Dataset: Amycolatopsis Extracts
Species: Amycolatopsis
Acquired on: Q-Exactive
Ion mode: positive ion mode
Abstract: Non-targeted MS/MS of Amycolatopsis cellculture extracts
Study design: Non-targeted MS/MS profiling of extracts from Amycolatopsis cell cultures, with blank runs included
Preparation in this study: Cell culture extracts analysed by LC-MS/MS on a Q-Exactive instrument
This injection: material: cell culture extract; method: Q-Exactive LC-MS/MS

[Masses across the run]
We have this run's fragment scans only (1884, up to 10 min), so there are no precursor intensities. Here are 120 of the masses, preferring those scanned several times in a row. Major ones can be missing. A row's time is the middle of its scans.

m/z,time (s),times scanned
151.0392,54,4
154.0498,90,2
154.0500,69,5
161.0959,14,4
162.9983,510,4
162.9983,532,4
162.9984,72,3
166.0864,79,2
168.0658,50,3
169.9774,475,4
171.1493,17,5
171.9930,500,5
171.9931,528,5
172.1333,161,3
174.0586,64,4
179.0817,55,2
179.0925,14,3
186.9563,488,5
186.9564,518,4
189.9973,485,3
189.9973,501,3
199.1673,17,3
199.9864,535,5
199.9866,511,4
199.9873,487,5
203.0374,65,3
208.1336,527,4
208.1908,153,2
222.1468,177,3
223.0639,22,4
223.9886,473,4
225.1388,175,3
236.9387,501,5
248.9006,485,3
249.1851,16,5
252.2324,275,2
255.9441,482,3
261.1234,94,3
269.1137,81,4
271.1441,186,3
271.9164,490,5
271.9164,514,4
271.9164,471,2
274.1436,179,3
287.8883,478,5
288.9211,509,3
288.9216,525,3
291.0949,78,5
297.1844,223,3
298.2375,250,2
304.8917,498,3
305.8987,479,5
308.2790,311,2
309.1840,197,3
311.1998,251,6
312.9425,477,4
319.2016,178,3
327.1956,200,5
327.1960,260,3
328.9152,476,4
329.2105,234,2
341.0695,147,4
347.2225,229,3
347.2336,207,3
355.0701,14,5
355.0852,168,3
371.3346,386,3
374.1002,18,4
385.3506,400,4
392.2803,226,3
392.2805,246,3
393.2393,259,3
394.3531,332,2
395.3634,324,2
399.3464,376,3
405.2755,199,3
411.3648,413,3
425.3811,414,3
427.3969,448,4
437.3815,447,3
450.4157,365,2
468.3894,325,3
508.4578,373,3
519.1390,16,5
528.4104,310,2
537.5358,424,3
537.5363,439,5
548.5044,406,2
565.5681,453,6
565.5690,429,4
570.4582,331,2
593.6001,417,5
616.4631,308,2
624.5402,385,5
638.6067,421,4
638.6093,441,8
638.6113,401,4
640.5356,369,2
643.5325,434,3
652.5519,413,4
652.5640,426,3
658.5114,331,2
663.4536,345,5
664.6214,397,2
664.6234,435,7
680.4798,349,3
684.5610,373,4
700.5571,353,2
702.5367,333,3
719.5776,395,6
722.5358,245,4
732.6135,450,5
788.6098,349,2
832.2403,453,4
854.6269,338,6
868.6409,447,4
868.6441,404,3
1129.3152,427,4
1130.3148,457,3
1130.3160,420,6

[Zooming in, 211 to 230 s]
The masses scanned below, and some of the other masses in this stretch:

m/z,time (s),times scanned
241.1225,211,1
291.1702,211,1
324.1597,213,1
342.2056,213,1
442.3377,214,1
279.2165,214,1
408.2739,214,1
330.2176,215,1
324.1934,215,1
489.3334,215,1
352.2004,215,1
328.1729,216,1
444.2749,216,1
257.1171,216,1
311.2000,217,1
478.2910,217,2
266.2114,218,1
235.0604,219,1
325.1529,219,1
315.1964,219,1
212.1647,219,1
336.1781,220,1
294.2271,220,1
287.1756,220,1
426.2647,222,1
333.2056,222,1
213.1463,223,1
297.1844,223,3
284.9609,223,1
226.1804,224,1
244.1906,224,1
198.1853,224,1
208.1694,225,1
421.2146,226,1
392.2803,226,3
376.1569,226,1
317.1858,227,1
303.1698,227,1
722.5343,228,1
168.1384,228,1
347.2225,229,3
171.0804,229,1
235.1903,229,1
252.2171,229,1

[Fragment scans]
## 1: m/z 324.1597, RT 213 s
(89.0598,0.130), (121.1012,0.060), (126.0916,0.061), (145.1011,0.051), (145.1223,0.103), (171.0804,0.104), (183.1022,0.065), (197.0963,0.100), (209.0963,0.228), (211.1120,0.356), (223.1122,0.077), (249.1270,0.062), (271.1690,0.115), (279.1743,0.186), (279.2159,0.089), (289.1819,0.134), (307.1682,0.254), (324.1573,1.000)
Best ion formula, uncertain: C18H23NNaO3+. Another ion of the same compound would help confirm this. (p = 0.52).
Peak formulas, by exact mass:
121.1012 C9H13+
126.0916 C7H12NO+
145.1011 C11H13+
145.1223 C8H17O2+
171.0804 C12H11O+
183.1022 C10H15O3+
197.0963 C14H13O+
209.0963 C15H13O+
211.1120 C15H15O+
223.1122 C16H15O+
249.1270 C18H17O+
271.1690 C18H23O2+ (NNaO lost)
324.1573 C18H23NNaO3+ (precursor)

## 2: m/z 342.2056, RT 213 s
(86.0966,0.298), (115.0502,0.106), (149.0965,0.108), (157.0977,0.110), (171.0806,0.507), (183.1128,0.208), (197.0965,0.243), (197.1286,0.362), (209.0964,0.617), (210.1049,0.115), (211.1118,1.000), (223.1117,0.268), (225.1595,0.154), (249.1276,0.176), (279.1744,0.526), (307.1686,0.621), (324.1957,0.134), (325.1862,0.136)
Best ion formula, uncertain: C21H28NO3+. (p = 0.80).
Peak formulas, by exact mass:
86.0966 C5H12N+
149.0965 C10H13O+
171.0806 C12H11O+
197.0965 C14H13O+
209.0964 C15H13O+
210.1049 C15H14O+•
211.1118 C15H15O+
223.1117 C16H15O+
249.1276 C18H17O+
279.1744 C20H23O+ (CH5NO2 lost)
307.1686 C21H23O2+ (H2O + NH3 lost)
324.1957 C21H26NO2+ (H2O lost)

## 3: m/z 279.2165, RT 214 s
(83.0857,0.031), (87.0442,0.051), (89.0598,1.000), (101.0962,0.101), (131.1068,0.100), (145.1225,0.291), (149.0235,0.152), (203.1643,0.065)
C14H31O5+; most likely C14H30O5 as [M+H]+. No structure assigned. (p = 0.98). Likely class: Organooxygen compounds.
Chance of each structure for C14H30O5 [M+H]+:
10% CCCCOCCOCCOCC(C)OCC(C)O (in silico)
4% CCCCOCCOCCOCCCOCCCO (in silico)
86% something else
Peak formulas, by exact mass:
87.0442 C4H7O2+
89.0598 C4H9O2+
101.0962 C6H13O+
131.1068 C7H15O2+
145.1225 C8H17O2+
203.1643 C11H23O3+ (C3H8O2 lost)

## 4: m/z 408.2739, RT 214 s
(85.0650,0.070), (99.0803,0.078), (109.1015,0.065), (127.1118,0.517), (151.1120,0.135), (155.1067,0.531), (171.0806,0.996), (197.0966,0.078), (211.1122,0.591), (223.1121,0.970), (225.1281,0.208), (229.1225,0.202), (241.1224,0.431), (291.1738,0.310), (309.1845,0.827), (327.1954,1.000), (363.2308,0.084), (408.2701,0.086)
Best ion formula, uncertain: C23H38NO5+. (p = 0.51).
Peak formulas, by exact mass:
85.0650 C5H9O+
99.0803 C6H11O+
109.1015 C8H13+
127.1118 C8H15O+
151.1120 C10H15O+
155.1067 C9H15O2+
171.0806 C12H11O+
197.0966 C14H13O+
211.1122 C15H15O+
223.1121 C16H15O+
291.1738 C21H23O+
309.1845 C21H25O2+
327.1954 C21H27O3+
408.2701 C23H38NO5+ (precursor)

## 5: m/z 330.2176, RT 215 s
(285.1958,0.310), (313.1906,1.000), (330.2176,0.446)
The ion is C19H28N3O2+. (p = 0.99).
Peak formulas, by exact mass:
285.1958 C18H25N2O+ (CH3NO lost)
313.1906 C19H25N2O2+ (NH3 lost)
330.2176 C19H28N3O2+ (precursor)

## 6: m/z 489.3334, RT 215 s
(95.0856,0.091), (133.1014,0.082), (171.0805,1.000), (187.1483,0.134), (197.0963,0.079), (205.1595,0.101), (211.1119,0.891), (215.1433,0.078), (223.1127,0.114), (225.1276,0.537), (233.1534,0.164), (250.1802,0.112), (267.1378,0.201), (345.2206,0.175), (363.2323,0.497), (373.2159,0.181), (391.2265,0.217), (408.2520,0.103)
Formula candidates: C28H45N2O5+, score 0.36. Low-mass fragments fit 133.1014 C10H13+, 95.0856 C7H11+.

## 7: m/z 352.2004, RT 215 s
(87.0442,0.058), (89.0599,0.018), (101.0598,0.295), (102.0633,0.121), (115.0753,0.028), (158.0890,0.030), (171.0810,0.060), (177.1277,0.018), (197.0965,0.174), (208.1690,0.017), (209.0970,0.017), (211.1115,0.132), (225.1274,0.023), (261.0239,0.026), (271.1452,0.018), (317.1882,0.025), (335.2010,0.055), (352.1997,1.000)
The ion is C19H27N3NaO2+. Another ion of the same compound would help confirm this. (p = 0.97).
Peak formulas, by exact mass:
87.0442 C4H7O2+
101.0598 C5H9O2+
115.0753 C6H11O2+
158.0890 C4H13N3NaO2+
171.0810 C12H11O+
177.1277 C12H17O+
197.0965 C14H13O+
208.1690 C13H22NO+
209.0970 C15H13O+
211.1115 C15H15O+
225.1274 C16H17O+
352.1997 C19H27N3NaO2+ (precursor)

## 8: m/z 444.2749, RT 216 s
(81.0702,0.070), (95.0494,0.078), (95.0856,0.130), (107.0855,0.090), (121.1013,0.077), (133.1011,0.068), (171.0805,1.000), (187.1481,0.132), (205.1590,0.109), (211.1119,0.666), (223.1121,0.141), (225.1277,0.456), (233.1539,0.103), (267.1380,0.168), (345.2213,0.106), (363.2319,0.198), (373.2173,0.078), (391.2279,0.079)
Best ion formula, uncertain: C26H38NO5+. (p = 0.85).
Peak formulas, by exact mass:
81.0702 C6H9+
95.0494 C6H7O+
95.0856 C7H11+
107.0855 C8H11+
121.1013 C9H13+
133.1011 C10H13+
171.0805 C12H11O+
187.1481 C14H19+
205.1590 C14H21O+
211.1119 C15H15O+
223.1121 C16H15O+
225.1277 C16H17O+
233.1539 C15H21O2+
267.1380 C18H19O2+
345.2213 C25H29O+
363.2319 C25H31O2+
373.2173 C26H29O2+
391.2279 C26H31O3+ (2 H2O + NH3 lost)

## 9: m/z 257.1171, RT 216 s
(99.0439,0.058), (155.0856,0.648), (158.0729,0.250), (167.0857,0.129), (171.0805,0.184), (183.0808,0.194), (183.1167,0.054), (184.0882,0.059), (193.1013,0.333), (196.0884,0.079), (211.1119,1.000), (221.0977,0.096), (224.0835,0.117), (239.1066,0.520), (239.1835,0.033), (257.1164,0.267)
The ion is C16H17O3+. (p = 1.00).
Peak formulas, by exact mass:
99.0439 C5H7O2+
155.0856 C12H11+
158.0729 C11H10O+•
167.0857 C13H11+ (C3H6O3 lost)
171.0805 C12H11O+ (C4H6O2 lost)
183.0808 C13H11O+ (C3H6O2 lost)
183.1167 C14H15+ (C2H2O3 lost)
193.1013 C15H13+ (CH2O2 + H2O lost)
211.1119 C15H15O+ (CH2O2 lost)
221.0977 C16H13O+ (2 H2O lost)
224.0835 C15H12O2+•
239.1066 C16H15O2+ (H2O lost)
257.1164 C16H17O3+ (precursor)

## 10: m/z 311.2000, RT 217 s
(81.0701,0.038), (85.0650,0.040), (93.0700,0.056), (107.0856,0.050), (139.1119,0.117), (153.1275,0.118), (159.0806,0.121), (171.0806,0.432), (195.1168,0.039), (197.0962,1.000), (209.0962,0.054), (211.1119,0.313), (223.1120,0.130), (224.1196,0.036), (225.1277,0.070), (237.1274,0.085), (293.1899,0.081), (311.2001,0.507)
The ion is C21H27O2+. (p = 1.00).
Peak formulas, by exact mass:
93.0700 C7H9+
107.0856 C8H11+
139.1119 C9H15O+
153.1275 C10H17O+
159.0806 C11H11O+
171.0806 C12H11O+
197.0962 C14H13O+
209.0962 C15H13O+
211.1119 C15H15O+
223.1120 C16H15O+ (C5H12O lost)
225.1277 C16H17O+ (C5H10O lost)
237.1274 C17H17O+ (C4H10O lost)
293.1899 C21H25O+ (H2O lost)
311.2001 C21H27O2+ (precursor)

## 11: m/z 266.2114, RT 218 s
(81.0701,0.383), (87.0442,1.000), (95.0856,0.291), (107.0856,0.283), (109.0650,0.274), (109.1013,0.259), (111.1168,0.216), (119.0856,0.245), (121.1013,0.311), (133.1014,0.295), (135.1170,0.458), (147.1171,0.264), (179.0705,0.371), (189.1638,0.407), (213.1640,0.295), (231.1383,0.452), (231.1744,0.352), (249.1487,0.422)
Best ion formula, uncertain: C16H28NO2+. (p = 0.84).
Peak formulas, by exact mass:
81.0701 C6H9+
87.0442 C4H7O2+
95.0856 C7H11+
107.0856 C8H11+
109.0650 C7H9O+
109.1013 C8H13+
111.1168 C8H15+
119.0856 C9H11+
121.1013 C9H13+
133.1014 C10H13+
135.1170 C10H15+
147.1171 C11H15+
189.1638 C14H21+ (C2H7NO2 lost)
213.1640 C16H21+ (2 H2O + NH3 lost)
231.1744 C16H23O+ (H2O + NH3 lost)

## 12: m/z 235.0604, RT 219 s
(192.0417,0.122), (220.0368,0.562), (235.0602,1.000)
C12H11O5+; most likely C12H10O5 as [M+H]+. No structure assigned. (p = 0.79).
Chance of each structure for C12H10O5 [M+H]+:
28% 8-methoxy-6-methyl-4-oxochromene-2-carboxylic acid, COc1cc(C)cc2c(=O)cc(C(=O)O)oc12
10% 8-hydroxy-5,6-dimethoxynaphthalene-1,4-dione, COc1cc(O)c2c(c1OC)C(=O)C=CC2=O
4% 5-methoxy-7-methyl-4-oxochromene-2-carboxylic acid, COc1cc(C)cc2oc(C(=O)O)cc(=O)c12
58% something else
Peak formulas, by exact mass:
192.0417 C10H8O4+•
220.0368 C11H8O5+•
235.0602 C12H11O5+ (precursor)

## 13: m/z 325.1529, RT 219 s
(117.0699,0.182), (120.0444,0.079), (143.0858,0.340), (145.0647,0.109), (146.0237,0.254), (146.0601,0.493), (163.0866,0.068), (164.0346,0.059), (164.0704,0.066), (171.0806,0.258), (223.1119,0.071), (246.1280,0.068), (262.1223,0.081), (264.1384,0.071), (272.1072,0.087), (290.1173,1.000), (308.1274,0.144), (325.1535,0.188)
Formula candidates: C19H21N2O3+, score 0.43. Precursor loses NH3 to 308.1274, H2O + NH3 to 290.1173. Low-mass fragments fit 143.0858 C11H11+, 117.0699 C9H9+.

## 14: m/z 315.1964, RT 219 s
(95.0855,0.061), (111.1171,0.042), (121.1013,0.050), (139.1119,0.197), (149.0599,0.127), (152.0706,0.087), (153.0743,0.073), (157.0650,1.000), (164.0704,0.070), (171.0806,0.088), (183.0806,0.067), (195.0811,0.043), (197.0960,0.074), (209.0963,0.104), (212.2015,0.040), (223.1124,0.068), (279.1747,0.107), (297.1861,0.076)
C20H27O3+; most likely C20H26O3 as [M+H]+. No structure assigned. (p = 0.89).
Chance of each structure for C20H26O3 [M+H]+:
24% Estradiol acetate, CC(=O)Oc1ccc2c(c1)CCC1C2CCC2(C)C(O)CCC12
76% something else
Peak formulas, by exact mass:
95.0855 C7H11+
111.1171 C8H15+
121.1013 C9H13+
139.1119 C9H15O+
149.0599 C9H9O2+
157.0650 C11H9O+
171.0806 C12H11O+
183.0806 C13H11O+
197.0960 C14H13O+
279.1747 C20H23O+ (2 H2O lost)
297.1861 C20H25O2+ (H2O lost)

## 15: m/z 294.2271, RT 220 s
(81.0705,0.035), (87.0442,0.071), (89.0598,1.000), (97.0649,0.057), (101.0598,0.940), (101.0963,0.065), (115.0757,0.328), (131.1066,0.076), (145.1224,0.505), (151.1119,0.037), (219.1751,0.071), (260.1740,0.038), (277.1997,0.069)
C14H32NO5+; most likely C14H28O5 as [M+NH4]+. No structure assigned. (p = 0.98).
Chance of each structure for C14H28O5 [M+NH4]+:
49% 1-[2-[2-[2-(2-ethenoxyethoxy)ethoxy]ethoxy]ethoxy]butane, C=COCCOCCOCCOCCOCCCC
51% something else
Peak formulas, by exact mass:
87.0442 C4H7O2+
89.0598 C4H9O2+
97.0649 C6H9O+
101.0598 C5H9O2+
101.0963 C6H13O+
115.0757 C6H11O2+
131.1066 C7H15O2+
145.1224 C8H17O2+
277.1997 C14H29O5+ (NH3 lost)

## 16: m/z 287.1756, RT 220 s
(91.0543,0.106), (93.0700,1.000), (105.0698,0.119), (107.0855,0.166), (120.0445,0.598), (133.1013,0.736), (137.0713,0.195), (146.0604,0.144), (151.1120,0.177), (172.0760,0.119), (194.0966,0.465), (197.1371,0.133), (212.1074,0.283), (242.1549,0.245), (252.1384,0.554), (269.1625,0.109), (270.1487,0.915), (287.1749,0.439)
The ion is C17H23N2O2+. (p = 0.99).
Peak formulas, by exact mass:
91.0543 C7H7+
93.0700 C7H9+
105.0698 C8H9+
107.0855 C8H11+
120.0445 C7H6NO+
133.1013 C10H13+
137.0713 C7H9N2O+
146.0604 C9H8NO+
151.1120 C10H15O+
172.0760 C11H10NO+
194.0966 C14H12N+
212.1074 C14H14NO+ (C3H9NO lost)
242.1549 C16H20NO+ (CH3NO lost)
252.1384 C17H18NO+ (H2O + NH3 lost)
270.1487 C17H20NO2+ (NH3 lost)
287.1749 C17H23N2O2+ (precursor)

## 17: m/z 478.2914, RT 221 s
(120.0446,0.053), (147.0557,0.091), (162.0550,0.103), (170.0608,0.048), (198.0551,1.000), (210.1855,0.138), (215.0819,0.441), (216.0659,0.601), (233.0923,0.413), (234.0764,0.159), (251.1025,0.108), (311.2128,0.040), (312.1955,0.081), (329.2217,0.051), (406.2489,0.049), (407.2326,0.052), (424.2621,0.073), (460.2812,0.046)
Formula candidates: C25H40N3O6+, score 0.77; C22H44N3O6S+, score 0.11. Top candidate: [M+H]+ of C25H39N3O6. If C25H40N3O6+: assigned product ions: 460.2812 C25H38N3O5+, 424.2621 C25H34N3O3+, 407.2326 C25H31N2O3+, 406.2489 C25H32N3O2+, 329.2217 C20H29N2O2+, 312.1955 C20H26NO2+, 311.2128 C20H27N2O+, 251.1025 C12H15N2O4+, 234.0764 C12H12NO4+, 233.0923 C12H13N2O3+, 216.0659 C12H10NO3+, 215.0819 C12H11N2O2+, 210.1855 C13H24NO+, 198.0551 C12H8NO2+, 170.0608 C11H8NO+, 162.0550 C9H8NO2+, 147.0557 C8H7N2O+, 120.0446 C7H6NO+.

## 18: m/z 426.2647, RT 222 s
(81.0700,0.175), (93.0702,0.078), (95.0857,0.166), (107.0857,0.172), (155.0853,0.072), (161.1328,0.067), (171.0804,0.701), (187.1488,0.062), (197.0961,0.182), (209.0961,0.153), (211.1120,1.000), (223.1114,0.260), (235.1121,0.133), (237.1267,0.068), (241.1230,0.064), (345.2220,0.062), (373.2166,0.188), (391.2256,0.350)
Best ion formula, uncertain: C26H36NO4+. (p = 0.60).
Peak formulas, by exact mass:
81.0700 C6H9+
93.0702 C7H9+
95.0857 C7H11+
107.0857 C8H11+
155.0853 C12H11+
161.1328 C12H17+
171.0804 C12H11O+
187.1488 C14H19+
197.0961 C14H13O+
209.0961 C15H13O+
211.1120 C15H15O+
223.1114 C16H15O+
235.1121 C17H15O+
237.1267 C17H17O+
241.1230 C16H17O2+
345.2220 C25H29O+
373.2166 C26H29O2+ (2 H2O + NH3 lost)
391.2256 C26H31O3+ (H2O + NH3 lost)

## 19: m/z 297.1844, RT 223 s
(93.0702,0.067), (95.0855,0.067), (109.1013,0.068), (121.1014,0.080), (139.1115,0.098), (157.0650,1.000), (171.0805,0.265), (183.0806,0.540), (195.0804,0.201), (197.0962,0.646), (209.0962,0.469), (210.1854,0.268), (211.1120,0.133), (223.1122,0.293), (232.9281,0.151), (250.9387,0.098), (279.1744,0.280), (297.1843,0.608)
The ion is C20H25O2+. (p = 1.00).
Peak formulas, by exact mass:
93.0702 C7H9+
95.0855 C7H11+
109.1013 C8H13+
121.1014 C9H13+
139.1115 C9H15O+
157.0650 C11H9O+
171.0805 C12H11O+
183.0806 C13H11O+
195.0804 C14H11O+
197.0962 C14H13O+
209.0962 C15H13O+ (C5H12O lost)
211.1120 C15H15O+ (C5H10O lost)
223.1122 C16H15O+ (C4H10O lost)
279.1744 C20H23O+ (H2O lost)
297.1843 C20H25O2+ (precursor)

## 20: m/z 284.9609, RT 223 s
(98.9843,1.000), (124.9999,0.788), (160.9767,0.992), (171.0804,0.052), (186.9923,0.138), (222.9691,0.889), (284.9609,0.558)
Putatively Tris(2-chloroethyl) phosphate (C6H12Cl3O4P, [M+H]+): O=P(OCCCl)(OCCCl)OCCCl. Belongs to Organic acids and derivatives / Organic phosphoric acids and derivatives.

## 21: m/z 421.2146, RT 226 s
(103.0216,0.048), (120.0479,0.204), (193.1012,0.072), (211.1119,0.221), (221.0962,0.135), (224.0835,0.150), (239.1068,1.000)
Formula candidates: C22H33N2O4S+, score 0.15.

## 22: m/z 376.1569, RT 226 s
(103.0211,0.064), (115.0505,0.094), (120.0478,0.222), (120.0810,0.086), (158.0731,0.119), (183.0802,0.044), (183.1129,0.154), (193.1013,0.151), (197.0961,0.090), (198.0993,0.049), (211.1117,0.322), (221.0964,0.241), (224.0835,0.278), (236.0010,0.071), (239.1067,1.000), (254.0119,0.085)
Formula candidates: C20H26NO4S+, score 0.16. Low-mass fragments fit 120.0810 C8H10N+.

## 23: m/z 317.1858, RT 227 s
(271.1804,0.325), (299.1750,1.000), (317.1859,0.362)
C18H25N2O3+; most likely C18H24N2O3 as [M+H]+. No structure assigned. (p = 0.92).
Peak formulas, by exact mass:
271.1804 C17H23N2O+ (CH2O2 lost)
299.1750 C18H23N2O2+ (H2O lost)
317.1859 C18H25N2O3+ (precursor)

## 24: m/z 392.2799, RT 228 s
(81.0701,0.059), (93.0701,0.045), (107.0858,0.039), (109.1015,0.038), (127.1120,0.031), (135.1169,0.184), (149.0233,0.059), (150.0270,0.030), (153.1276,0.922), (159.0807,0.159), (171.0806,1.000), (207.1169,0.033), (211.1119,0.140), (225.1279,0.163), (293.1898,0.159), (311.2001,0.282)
Best ion formula, uncertain: C23H38NO4+. (p = 0.64).
Peak formulas, by exact mass:
81.0701 C6H9+
93.0701 C7H9+
135.1169 C10H15+
149.0233 C8H5O3+
153.1276 C10H17O+
159.0807 C11H11O+
171.0806 C12H11O+
211.1119 C15H15O+
293.1898 C21H25O+
311.2001 C21H27O2+

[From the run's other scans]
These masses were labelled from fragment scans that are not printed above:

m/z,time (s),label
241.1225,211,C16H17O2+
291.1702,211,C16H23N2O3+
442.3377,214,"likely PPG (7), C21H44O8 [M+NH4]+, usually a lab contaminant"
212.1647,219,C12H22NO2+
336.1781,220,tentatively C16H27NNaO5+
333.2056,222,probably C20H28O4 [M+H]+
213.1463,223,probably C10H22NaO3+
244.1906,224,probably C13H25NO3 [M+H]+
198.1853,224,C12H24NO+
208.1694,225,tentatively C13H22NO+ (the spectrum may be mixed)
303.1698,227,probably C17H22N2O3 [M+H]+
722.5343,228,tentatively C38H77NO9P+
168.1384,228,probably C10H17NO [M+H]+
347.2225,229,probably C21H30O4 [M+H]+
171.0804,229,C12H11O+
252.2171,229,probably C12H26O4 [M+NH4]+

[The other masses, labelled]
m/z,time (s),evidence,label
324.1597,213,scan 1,tentatively C18H23NNaO3+
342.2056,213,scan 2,tentatively C21H28NO3+
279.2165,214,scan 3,probably C14H30O5 [M+H]+
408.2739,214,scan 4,tentatively C23H38NO5+
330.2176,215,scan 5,C19H28N3O2+
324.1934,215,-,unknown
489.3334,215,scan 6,unknown
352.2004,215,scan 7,probably C19H27N3NaO2+
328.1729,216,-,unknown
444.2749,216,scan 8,tentatively C26H38NO5+
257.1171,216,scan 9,C16H17O3+
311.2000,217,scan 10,C21H27O2+
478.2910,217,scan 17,unknown
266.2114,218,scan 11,tentatively C16H28NO2+
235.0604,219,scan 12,probably C12H10O5 [M+H]+
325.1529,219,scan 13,unknown
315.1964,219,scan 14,probably C20H26O3 [M+H]+
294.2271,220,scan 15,probably C14H28O5 [M+NH4]+
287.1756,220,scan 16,C17H23N2O2+
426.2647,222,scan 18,tentatively C26H36NO4+
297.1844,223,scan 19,C20H25O2+
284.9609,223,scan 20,"putatively Tris(2-chloroethyl) phosphate, C6H12Cl3O4P [M+H]+, usually a lab contaminant"
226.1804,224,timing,probably [M+H-H2O]+ of the molecule that gives 244.1906 (C13H25NO3)
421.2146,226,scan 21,unknown
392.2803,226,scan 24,tentatively C23H38NO4+
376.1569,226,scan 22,unknown
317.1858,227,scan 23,probably C18H24N2O3 [M+H]+
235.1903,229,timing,probably [M+H]+ of the molecule that gives 252.2171 (C12H26O4)

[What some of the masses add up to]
- At 224 s, 2 masses probably come from one molecule, C13H25NO3: 244.1906 [M+H]+ and 226.1804 [M+H-H2O]+.
- At 229 s, 2 masses probably come from one molecule, C12H26O4: 252.2171 [M+NH4]+ and 235.1903 [M+H]+.